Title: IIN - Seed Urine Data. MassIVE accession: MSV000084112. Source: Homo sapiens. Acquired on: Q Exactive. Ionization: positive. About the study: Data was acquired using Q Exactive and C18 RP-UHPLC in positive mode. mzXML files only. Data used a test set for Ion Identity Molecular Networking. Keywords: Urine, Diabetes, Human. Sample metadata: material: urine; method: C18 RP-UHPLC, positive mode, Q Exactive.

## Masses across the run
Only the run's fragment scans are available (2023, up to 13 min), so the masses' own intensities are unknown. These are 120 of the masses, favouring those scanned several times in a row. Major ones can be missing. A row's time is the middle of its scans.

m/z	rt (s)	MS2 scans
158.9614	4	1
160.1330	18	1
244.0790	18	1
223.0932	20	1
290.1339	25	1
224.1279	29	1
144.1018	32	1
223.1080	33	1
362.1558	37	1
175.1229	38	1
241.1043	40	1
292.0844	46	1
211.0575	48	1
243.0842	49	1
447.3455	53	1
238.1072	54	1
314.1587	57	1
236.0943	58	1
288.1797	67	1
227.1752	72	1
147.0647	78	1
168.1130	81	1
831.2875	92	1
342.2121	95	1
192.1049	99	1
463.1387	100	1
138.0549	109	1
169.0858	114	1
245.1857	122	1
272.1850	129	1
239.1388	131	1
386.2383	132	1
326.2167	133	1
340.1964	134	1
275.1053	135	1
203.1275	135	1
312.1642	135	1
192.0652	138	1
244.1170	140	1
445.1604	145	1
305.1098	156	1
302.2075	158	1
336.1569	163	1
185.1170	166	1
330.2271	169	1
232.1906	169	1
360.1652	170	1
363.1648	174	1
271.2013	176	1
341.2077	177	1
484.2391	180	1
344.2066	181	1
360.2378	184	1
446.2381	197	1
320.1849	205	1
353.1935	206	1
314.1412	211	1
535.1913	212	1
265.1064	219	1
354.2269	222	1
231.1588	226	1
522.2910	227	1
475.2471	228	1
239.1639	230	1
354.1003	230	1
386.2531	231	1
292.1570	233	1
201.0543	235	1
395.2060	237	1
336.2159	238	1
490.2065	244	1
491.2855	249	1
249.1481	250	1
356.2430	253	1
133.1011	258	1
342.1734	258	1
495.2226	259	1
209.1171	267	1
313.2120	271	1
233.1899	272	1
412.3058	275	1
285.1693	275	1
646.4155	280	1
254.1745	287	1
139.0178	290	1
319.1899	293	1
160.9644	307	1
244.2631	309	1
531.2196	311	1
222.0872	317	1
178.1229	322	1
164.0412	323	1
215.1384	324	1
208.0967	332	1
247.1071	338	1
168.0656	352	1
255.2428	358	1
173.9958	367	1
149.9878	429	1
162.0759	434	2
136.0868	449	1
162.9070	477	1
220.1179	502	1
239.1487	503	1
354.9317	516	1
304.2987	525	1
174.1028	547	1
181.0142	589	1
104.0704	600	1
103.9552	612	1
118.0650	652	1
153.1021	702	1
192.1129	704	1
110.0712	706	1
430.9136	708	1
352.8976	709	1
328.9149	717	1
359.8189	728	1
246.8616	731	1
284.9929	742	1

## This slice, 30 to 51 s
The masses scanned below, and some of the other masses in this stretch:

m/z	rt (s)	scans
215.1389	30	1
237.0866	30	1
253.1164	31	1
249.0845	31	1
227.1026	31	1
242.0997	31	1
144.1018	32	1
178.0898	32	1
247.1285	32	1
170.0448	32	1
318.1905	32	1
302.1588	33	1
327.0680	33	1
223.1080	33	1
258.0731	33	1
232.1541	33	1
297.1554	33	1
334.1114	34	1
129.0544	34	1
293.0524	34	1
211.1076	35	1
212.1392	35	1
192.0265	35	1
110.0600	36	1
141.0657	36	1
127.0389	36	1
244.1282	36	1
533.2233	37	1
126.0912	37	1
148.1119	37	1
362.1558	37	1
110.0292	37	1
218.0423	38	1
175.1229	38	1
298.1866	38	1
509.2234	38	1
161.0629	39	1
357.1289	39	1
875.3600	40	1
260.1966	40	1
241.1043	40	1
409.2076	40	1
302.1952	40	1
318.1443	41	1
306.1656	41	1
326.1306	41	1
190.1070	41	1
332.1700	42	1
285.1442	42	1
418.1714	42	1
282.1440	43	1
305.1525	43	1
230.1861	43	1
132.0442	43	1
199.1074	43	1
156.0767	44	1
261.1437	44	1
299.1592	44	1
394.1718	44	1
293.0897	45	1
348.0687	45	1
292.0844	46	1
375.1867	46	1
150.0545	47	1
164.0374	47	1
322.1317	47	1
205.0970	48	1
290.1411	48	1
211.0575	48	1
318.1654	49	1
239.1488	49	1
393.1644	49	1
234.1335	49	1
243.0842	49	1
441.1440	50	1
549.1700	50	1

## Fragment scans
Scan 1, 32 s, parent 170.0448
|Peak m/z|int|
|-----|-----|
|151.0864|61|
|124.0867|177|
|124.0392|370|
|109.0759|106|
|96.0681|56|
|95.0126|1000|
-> Tentatively N-(2-furoyl)glycine, O=C(O)CNC(=O)c1ccco1 (C7H7NO4, [M+H]+). The call may need more than this one scan. (p = 0.55).
Fragment ions:
124.0392 = C6H6NO2+
95.0126 = C5H3O2+
Structure candidates for C7H7NO4 [M+H]+, most likely first:
0.55 N-(2-furoyl)glycine, O=C(O)CNC(=O)c1ccco1
0.45 not listed

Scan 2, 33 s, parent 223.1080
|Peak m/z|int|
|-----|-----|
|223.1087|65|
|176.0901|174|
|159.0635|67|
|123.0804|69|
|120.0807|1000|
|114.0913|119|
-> C11H15N2O3+; most likely C11H14N2O3 as [M+H]+. No structure assigned. (p = 0.91).
Fragment ions:
223.1087 = C11H15N2O3+ precursor
123.0804 = C8H11O+
120.0807 = C8H10N+
114.0913 = C6H12NO+

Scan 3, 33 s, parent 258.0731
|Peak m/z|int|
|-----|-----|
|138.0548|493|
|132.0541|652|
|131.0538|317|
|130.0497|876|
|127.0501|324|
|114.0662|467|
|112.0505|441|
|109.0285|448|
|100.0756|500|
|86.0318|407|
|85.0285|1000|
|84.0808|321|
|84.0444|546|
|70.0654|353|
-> Best ion formula, uncertain: C12H13NNaO4+. This ion alone may not settle the call. (p = 0.65).
Fragment ions:
138.0548 = C7H8NO2+
130.0497 = C5H8NO3+
109.0285 = C6H5O2+
100.0756 = C5H10NO+
85.0285 = C4H5O2+
84.0808 = C5H10N+
84.0444 = C4H6NO+
70.0654 = C4H8N+

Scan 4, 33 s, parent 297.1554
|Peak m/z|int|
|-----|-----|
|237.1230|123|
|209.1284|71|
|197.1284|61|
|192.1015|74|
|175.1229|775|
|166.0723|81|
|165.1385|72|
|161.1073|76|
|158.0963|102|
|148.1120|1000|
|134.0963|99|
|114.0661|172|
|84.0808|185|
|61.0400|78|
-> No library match. Candidate ion formulas, none certain: C13H21N4O4+ 0.38. By mass alone: 165.1385 C10H17N2+, 161.1073 C10H13N2+, 158.0963 C11H12N+, 148.1120 C10H14N+, 134.0963 C9H12N+, 114.0661 C4H8N3O+, 84.0808 C5H10N+. Often a marker: 84.0808 (lysine or pipecolate immonium); isomers are possible.

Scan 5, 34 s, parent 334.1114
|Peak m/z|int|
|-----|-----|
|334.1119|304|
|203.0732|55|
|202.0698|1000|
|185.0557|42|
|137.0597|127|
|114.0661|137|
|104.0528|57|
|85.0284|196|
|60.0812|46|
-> C12H17N5NaO5+; most likely C12H17N5O5 as [M+Na]+. No structure assigned. (p = 0.75).
Fragment ions:
334.1119 = C12H17N5NaO5+ precursor
202.0698 = C7H9N5NaO+
185.0557 = C7H9N2O4+
137.0597 = C8H9O2+
114.0661 = C4H8N3O+
85.0284 = C4H5O2+
60.0812 = C3H10N+
Structure candidates for C12H17N5O5 [M+Na]+, most likely first:
0.23 N2,N2-Dimethylguanosine, CN(C)c1nc2c(ncn2C2OC(CO)C(O)C2O)c(=O)[nH]1
0.77 not listed

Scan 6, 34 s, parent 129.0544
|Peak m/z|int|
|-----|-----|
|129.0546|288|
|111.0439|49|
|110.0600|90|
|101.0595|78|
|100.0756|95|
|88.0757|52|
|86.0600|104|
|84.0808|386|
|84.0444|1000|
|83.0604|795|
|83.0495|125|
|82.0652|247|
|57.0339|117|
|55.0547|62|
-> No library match. No formula scored well. Mass differences fit CH2O2 to 83.0495. By mass alone: 101.0595 C5H9O2+, 84.0444 C4H6NO+, 83.0604 C4H7N2+, 83.0495 C5H7O+, 57.0339 C3H5O+, 55.0547 C4H7+. Often a marker: 84.0444 (glutamate or glutamine fragment); isomers are possible.

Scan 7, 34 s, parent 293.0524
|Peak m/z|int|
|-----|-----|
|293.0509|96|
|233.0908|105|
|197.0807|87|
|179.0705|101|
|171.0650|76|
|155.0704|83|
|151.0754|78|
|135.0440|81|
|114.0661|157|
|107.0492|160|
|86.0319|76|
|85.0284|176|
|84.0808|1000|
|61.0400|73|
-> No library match. No formula scored well. By mass alone: 155.0704 C8H11O3+, 107.0492 C7H7O+, 85.0284 C4H5O2+, 84.0808 C5H10N+. Often a marker: 84.0808 (lysine or pipecolate immonium); isomers are possible.

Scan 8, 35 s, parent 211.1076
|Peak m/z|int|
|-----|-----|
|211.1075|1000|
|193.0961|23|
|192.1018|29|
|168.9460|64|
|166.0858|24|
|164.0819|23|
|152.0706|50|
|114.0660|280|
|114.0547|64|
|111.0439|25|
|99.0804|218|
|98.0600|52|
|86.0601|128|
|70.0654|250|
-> C10H15N2O3+; most likely C10H14N2O3 as [M+H]+. No structure assigned. (p = 0.84).
Fragment ions:
211.1075 = C10H15N2O3+ precursor
166.0858 = C9H12NO2+
152.0706 = C8H10NO2+
114.0547 = C5H8NO2+
111.0439 = C6H7O2+
99.0804 = C6H11O+
98.0600 = C5H8NO+
86.0601 = C4H8NO+
70.0654 = C4H8N+
Structure candidates for C10H14N2O3 [M+H]+, most likely first:
0.30 Cyclic-Pro-hyp, O=C1C2CC(O)CN2C(=O)C2CCCN12
0.03 C=CCC1C(=O)N2CCCC2C(=O)N1O
0.67 not listed

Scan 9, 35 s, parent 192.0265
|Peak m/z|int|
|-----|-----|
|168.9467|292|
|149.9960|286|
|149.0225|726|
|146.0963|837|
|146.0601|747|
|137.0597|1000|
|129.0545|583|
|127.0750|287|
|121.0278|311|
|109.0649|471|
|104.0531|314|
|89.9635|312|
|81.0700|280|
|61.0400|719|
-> Comes out with scan 1, and the two masses fit one molecule, C7H7NO4, as [M+H]+ there and [M+Na]+ here. The ion is then C7H7NNaO4+.

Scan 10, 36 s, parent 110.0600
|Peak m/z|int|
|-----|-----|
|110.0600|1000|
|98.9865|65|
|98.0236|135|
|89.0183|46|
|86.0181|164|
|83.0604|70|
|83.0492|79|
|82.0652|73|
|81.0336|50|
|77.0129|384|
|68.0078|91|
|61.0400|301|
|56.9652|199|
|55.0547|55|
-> Best ion formula, uncertain: C6H8NO+. Some main peaks are unassigned, so the spectrum may be mixed.

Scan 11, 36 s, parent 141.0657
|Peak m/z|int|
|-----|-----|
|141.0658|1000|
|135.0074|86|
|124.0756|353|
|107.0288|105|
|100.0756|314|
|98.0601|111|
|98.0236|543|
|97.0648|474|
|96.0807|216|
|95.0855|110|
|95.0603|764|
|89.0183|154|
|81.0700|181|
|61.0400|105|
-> C6H9N2O2+; most likely C6H8N2O2 as [M+H]+. No structure assigned.

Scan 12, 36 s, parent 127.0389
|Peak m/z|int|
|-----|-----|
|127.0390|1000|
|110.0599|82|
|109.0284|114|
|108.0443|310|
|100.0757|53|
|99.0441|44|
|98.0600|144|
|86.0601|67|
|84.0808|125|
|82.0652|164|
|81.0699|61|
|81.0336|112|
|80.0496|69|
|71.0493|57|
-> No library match. No formula scored well. Mass differences fit H2O to 109.0284, CO to 99.0441, CH2O2 to 81.0336. By mass alone: 109.0284 C6H5O2+, 99.0441 C5H7O2+, 81.0336 C5H5O+, 71.0493 C4H7O+.

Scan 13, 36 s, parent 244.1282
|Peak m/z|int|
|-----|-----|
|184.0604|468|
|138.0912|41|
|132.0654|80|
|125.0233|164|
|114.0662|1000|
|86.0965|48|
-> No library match. No formula scored well. By mass alone: 132.0654 C5H10NO3+, 125.0233 C6H5O3+, 114.0662 C4H8N3O+.

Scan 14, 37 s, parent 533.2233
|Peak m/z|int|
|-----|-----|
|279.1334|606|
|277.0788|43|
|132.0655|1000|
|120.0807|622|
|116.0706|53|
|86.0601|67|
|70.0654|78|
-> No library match. Candidate ion formulas, none certain: C25H33N4O9+ 0.09. By mass alone: 132.0655 C5H10NO3+, 120.0807 C8H10N+, 116.0706 C5H10NO2+, 86.0601 C4H8NO+, 70.0654 C4H8N+. Often a marker: 120.0807 (phenylalanine immonium); isomers are possible.

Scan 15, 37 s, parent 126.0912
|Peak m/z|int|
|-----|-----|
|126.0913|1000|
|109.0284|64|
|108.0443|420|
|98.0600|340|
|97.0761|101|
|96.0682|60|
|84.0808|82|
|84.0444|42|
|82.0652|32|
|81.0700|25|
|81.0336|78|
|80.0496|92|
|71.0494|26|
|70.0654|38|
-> The ion is C7H12NO+. May be an in-source fragment.

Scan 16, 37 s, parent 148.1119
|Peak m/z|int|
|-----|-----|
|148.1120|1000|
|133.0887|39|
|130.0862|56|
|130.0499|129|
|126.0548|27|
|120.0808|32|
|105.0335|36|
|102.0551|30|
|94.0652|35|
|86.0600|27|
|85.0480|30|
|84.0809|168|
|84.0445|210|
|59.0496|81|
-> The ion is C10H14N+. This scan alone may not settle the call.

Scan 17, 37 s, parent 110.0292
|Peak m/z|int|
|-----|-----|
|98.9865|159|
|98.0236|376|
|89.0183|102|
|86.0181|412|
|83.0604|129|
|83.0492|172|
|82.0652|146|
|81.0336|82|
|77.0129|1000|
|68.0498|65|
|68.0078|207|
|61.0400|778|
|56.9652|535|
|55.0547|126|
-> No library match. No formula scored well.

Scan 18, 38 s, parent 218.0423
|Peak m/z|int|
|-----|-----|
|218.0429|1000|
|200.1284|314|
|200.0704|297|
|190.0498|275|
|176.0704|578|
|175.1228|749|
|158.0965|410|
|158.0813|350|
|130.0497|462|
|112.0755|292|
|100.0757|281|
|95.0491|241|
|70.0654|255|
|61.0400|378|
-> Best ion formula, uncertain: C9H9NNaO4+. This ion alone may not settle the call. Some main peaks are unassigned, so the spectrum may be mixed.

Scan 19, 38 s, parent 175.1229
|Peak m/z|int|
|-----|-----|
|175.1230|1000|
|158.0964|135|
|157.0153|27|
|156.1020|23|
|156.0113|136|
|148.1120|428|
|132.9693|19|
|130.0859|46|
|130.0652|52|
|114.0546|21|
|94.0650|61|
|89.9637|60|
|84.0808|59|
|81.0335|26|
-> C11H15N2+; most likely C11H14N2 as [M+H]+. No structure assigned. (p = 0.75).
Fragment ions:
175.1230 = C11H15N2+ precursor
158.0964 = C11H12N+
148.1120 = C10H14N+
130.0652 = C9H8N+
94.0650 = C6H8N+
84.0808 = C5H10N+

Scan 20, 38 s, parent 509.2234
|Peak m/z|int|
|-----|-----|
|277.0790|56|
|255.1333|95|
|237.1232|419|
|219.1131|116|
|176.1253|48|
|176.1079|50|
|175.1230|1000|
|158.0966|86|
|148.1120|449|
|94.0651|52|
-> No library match. Candidate ion formulas, none certain: C23H33N4O9+ 0.08. By mass alone: 158.0966 C11H12N+, 148.1120 C10H14N+, 94.0651 C6H8N+.

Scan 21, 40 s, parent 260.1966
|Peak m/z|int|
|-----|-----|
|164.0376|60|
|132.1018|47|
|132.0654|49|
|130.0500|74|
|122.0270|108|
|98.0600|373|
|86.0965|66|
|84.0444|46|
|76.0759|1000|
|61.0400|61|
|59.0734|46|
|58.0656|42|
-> Best ion formula, uncertain: C12H26N3O3+. (p = 0.51).
Fragment ions:
132.1018 = C6H14NO2+
132.0654 = C5H10NO3+
130.0500 = C5H8NO3+
98.0600 = C5H8NO+
86.0965 = C5H12N+
84.0444 = C4H6NO+
76.0759 = C3H10NO+
58.0656 = C3H8N+

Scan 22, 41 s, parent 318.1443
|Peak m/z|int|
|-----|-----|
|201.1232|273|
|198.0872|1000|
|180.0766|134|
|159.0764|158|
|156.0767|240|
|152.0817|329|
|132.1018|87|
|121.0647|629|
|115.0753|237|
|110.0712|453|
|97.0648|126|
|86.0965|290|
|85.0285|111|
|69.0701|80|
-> C16H20N3O4+; most likely C16H19N3O4 as [M+H]+. No structure assigned. (p = 0.86). Likely class: Carboxylic acids and derivatives.
Fragment ions:
198.0872 = C8H12N3O3+
180.0766 = C8H10N3O2+
159.0764 = C6H11N2O3+
156.0767 = C6H10N3O2+
152.0817 = C7H10N3O+
132.1018 = C6H14NO2+
121.0647 = C8H9O+
115.0753 = C6H11O2+
110.0712 = C5H8N3+
97.0648 = C6H9O+
86.0965 = C5H12N+
85.0285 = C4H5O2+
69.0701 = C5H9+

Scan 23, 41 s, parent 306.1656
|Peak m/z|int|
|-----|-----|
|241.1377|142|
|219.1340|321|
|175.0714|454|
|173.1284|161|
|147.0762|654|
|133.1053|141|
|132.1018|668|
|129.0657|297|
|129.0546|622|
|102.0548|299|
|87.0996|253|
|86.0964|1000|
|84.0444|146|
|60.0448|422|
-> C12H24N3O6+; most likely C12H23N3O6 as [M+H]+. No structure assigned. (p = 0.94).
Fragment ions:
219.1340 = C9H19N2O4+
175.0714 = C6H11N2O4+
173.1284 = C8H17N2O2+
147.0762 = C5H11N2O3+
132.1018 = C6H14NO2+
129.0657 = C5H9N2O2+
129.0546 = C6H9O3+
102.0548 = C4H8NO2+
86.0964 = C5H12N+
84.0444 = C4H6NO+
60.0448 = C2H6NO+
Structure candidates for C12H23N3O6 [M+H]+, most likely first:
0.49 Ser-Ser-Leu, CC(C)CC(NC(=O)C(CO)NC(=O)C(N)CO)C(=O)O
0.10 Ser-Ser-Ile, CCC(C)C(NC(=O)C(CO)NC(=O)C(N)CO)C(=O)O
0.41 not listed

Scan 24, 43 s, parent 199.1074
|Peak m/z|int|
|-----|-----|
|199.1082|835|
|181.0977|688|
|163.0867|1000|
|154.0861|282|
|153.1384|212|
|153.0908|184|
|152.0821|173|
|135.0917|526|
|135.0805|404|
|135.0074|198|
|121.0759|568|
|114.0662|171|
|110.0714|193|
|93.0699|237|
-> Best ion formula, uncertain: C9H15N2O3+. (p = 0.63).
Fragment ions:
199.1082 = C9H15N2O3+ precursor
181.0977 = C9H13N2O2+
163.0867 = C9H11N2O+
154.0861 = C8H12NO2+
135.0917 = C8H11N2+
121.0759 = C7H9N2+
93.0699 = C7H9+

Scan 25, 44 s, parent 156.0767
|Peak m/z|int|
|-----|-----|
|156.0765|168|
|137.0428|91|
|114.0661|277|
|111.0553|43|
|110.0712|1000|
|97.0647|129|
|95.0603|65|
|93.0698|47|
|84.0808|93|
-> C6H10N3O2+; most likely C6H9N3O2 as [M+H]+. No structure assigned. (p = 0.98).
Fragment ions:
156.0765 = C6H10N3O2+ precursor
114.0661 = C4H8N3O+
111.0553 = C5H7N2O+
110.0712 = C5H8N3+
95.0603 = C5H7N2+
84.0808 = C5H10N+
Structure candidates for C6H9N3O2 [M+H]+, most likely first:
0.48 histidine, NC(Cc1c[nH]cn1)C(=O)O
0.52 not listed

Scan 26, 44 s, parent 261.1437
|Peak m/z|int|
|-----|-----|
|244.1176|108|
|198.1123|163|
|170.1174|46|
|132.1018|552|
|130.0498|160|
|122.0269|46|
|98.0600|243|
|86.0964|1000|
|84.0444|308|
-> Putatively gamma-Glutamylleucine (C11H20N2O5, [M+H]+): CC(C)CC(NC(=O)CCC(N)C(=O)O)C(=O)O No standard was run, so an isomer is possible.
Fragment ions:
244.1176 = C11H18NO5+
198.1123 = C10H16NO3+
170.1174 = C9H16NO2+
132.1018 = C6H14NO2+
130.0498 = C5H8NO3+
86.0964 = C5H12N+
84.0444 = C4H6NO+

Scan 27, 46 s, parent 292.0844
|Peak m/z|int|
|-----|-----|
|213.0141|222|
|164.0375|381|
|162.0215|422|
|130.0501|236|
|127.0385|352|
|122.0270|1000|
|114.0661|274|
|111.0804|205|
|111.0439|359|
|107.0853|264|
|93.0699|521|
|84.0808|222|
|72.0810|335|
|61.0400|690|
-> Best ion formula, uncertain: C11H18NO6S+. (p = 0.59).
Fragment ions:
164.0375 = C5H10NO3S+
162.0215 = C5H8NO3S+
130.0501 = C5H8NO3+
127.0385 = C6H7O3+
122.0270 = C3H8NO2S+
111.0804 = C7H11O+
111.0439 = C6H7O2+
107.0853 = C8H11+
93.0699 = C7H9+
84.0808 = C5H10N+
72.0810 = C4H10N+
Structure candidates for C11H17NO6S [M+H]+, most likely first:
0.21 Hawkinsin, NC(CSC1CC(O)C=CC1(O)CC(=O)O)C(=O)O
0.79 not listed

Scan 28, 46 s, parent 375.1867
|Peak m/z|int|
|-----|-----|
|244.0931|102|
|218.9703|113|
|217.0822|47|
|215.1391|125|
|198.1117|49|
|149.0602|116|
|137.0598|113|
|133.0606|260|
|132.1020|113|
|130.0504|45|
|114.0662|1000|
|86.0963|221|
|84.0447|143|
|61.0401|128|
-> C15H27N4O7+; most likely C15H26N4O7 as [M+H]+. No structure assigned. (p = 0.92).
Fragment ions:
244.0931 = C9H14N3O5+
217.0822 = C8H13N2O5+
215.1391 = C10H19N2O3+
198.1117 = C10H16NO3+
149.0602 = C9H9O2+
137.0598 = C8H9O2+
133.0606 = C4H9N2O3+
132.1020 = C6H14NO2+
130.0504 = C5H8NO3+
114.0662 = C4H8N3O+
86.0963 = C5H12N+
84.0447 = C4H6NO+

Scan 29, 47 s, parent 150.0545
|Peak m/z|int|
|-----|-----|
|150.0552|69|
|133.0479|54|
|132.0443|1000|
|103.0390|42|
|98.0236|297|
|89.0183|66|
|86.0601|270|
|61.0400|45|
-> The ion is C8H8NO2+. (p = 1.00).
Fragment ions:
150.0552 = C8H8NO2+ precursor
132.0443 = C8H6NO+
98.0236 = C4H4NO2+

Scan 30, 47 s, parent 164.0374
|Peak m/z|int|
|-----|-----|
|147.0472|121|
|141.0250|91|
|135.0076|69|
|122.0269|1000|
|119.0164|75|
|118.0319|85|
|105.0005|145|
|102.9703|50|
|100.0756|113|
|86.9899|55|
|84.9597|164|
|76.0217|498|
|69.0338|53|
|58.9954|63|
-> Tentative: N-acetyl-l-cysteine (C5H9NO3S, [M+H]+), O=C(C)NC(CS)C(=O)O, or a close isomer.
Fragment ions:
122.0269 = C3H8NO2S+
118.0319 = C4H8NOS+
105.0005 = C3H5O2S+
86.9899 = C3H3OS+
76.0217 = C2H6NS+
58.9954 = C2H3S+

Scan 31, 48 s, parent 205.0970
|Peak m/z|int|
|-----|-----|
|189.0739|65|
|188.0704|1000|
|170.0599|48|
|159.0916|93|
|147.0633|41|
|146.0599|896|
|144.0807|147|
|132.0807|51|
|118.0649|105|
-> C11H12N2O2, seen as [M+H]+. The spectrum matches Tryptophan, C(=O)(O)C(N)Cc1c[nH]c2ccccc12 (MSI level 2). Alternative with the same formula: O=C(O)CNCc1c[nH]c2ccccc12.
Fragment ions:
188.0704 = C11H10NO2+
170.0599 = C11H8NO+
159.0916 = C10H11N2+
146.0599 = C9H8NO+
144.0807 = C10H10N+
132.0807 = C9H10N+
118.0649 = C8H8N+

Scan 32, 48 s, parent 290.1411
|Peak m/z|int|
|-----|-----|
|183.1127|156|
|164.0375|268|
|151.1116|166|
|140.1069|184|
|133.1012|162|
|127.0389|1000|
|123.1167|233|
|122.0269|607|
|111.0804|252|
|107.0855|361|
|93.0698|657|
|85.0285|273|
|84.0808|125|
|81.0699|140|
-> C13H24NO4S+ fits the precursor's mass; [M+H]+ of C13H23NO4S. Structure not assigned.
Fragment ions:
164.0375 = C5H10NO3S+
151.1116 = C10H15O+
140.1069 = C8H14NO+
133.1012 = C10H13+
127.0389 = C6H7O3+
123.1167 = C9H15+
122.0269 = C3H8NO2S+
111.0804 = C7H11O+
107.0855 = C8H11+
93.0698 = C7H9+
85.0285 = C4H5O2+
84.0808 = C5H10N+
81.0699 = C6H9+

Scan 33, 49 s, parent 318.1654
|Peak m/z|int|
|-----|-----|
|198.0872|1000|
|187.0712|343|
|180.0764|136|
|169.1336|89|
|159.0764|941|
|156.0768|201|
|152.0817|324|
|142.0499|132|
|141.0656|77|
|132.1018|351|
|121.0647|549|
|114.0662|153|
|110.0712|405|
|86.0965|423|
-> C13H24N3O6+; most likely C13H23N3O6 as [M+H]+. No structure assigned. (p = 0.96).
Fragment ions:
198.0872 = C8H12N3O3+
187.0712 = C7H11N2O4+
169.1336 = C9H17N2O+
159.0764 = C6H11N2O3+
156.0768 = C6H10N3O2+
152.0817 = C7H10N3O+
142.0499 = C6H8NO3+
141.0656 = C6H9N2O2+
132.1018 = C6H14NO2+
121.0647 = C8H9O+
114.0662 = C4H8N3O+
110.0712 = C5H8N3+
86.0965 = C5H12N+

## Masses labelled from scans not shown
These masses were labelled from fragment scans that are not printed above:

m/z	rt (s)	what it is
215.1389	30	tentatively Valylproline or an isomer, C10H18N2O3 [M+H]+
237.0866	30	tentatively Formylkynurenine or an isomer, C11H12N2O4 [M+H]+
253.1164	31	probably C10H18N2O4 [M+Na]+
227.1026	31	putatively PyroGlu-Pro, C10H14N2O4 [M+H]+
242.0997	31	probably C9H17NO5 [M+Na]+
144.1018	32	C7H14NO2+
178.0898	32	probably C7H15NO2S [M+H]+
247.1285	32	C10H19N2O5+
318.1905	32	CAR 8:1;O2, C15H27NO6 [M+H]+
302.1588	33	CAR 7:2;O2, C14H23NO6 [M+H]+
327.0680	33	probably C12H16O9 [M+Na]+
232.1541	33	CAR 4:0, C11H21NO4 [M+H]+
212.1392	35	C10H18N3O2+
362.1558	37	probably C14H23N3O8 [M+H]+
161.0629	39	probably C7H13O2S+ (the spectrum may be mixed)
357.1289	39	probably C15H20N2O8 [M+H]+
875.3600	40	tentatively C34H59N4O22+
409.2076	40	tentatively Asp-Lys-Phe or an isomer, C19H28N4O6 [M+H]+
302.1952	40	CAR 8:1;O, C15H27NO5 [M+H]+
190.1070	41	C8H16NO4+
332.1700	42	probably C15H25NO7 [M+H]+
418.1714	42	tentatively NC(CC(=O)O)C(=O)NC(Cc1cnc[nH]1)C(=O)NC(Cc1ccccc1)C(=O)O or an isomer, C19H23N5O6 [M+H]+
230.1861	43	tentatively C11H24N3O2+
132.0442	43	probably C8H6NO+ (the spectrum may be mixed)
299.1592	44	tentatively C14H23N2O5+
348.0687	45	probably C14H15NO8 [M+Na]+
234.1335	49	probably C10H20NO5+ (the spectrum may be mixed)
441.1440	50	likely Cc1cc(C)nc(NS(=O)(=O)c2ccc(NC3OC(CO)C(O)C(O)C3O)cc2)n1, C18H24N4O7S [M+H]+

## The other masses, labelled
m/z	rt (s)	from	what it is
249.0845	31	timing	probably [M+Na]+ of the molecule that gives 227.1026 (putatively PyroGlu-Pro)
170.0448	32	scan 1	tentatively N-(2-furoyl)glycine, C7H7NO4 [M+H]+
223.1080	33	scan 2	probably C11H14N2O3 [M+H]+
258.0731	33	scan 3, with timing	tentatively C12H13NNaO4+, though it may just be [M+K]+ of the molecule that gives 242.0997 (C9H17NO5)
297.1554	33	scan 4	unassigned
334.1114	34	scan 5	probably C12H17N5O5 [M+Na]+
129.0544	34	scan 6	unassigned
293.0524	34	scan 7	unassigned
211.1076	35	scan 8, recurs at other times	probably C10H14N2O3 [M+H]+ (perhaps background, or a peak's tail)
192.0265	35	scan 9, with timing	probably [M+Na]+ of the molecule that gives 170.0448 (tentatively N-(2-furoyl)glycine)
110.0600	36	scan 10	tentatively C6H8NO+ (the spectrum may be mixed)
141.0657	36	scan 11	probably C6H8N2O2 [M+H]+
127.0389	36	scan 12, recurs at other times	unassigned (perhaps background, or a peak's tail)
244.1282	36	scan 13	unassigned
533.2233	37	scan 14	unassigned
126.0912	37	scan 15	probably C7H12NO+
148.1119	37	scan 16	probably C10H14N+
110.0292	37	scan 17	unassigned
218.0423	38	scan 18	tentatively C9H9NNaO4+ (the spectrum may be mixed)
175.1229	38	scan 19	probably C11H14N2 [M+H]+
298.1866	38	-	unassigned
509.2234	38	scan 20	unassigned
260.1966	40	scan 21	tentatively C12H26N3O3+
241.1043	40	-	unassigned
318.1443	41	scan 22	probably C16H19N3O4 [M+H]+
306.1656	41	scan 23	probably C12H23N3O6 [M+H]+
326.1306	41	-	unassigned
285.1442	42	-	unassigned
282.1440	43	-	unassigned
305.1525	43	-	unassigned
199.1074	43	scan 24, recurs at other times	tentatively C9H15N2O3+ (perhaps background, or a peak's tail)
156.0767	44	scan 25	probably C6H9N3O2 [M+H]+
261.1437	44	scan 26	putatively gamma-Glutamylleucine or an isomer, C11H20N2O5 [M+H]+
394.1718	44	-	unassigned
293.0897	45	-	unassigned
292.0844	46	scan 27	tentatively C11H18NO6S+
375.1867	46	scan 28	probably C15H26N4O7 [M+H]+
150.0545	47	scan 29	C8H8NO2+
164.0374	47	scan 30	tentatively N-acetyl-l-cysteine or an isomer, C5H9NO3S [M+H]+
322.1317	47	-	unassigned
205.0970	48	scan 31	putatively Tryptophan or an isomer, C11H12N2O2 [M+H]+
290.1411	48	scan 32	probably C13H23NO4S [M+H]+
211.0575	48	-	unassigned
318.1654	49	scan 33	probably C13H23N3O6 [M+H]+
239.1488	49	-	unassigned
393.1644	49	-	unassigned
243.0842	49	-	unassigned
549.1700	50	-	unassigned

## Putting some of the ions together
- At 31 s, 2 masses probably come from one molecule, putatively PyroGlu-Pro (C10H14N2O4): 227.1026 [M+H]+ and 249.0845 [M+Na]+.
- At 32 s, 2 masses probably come from one molecule, tentatively N-(2-furoyl)glycine (C7H7NO4): 170.0448 [M+H]+ and 192.0265 [M+Na]+.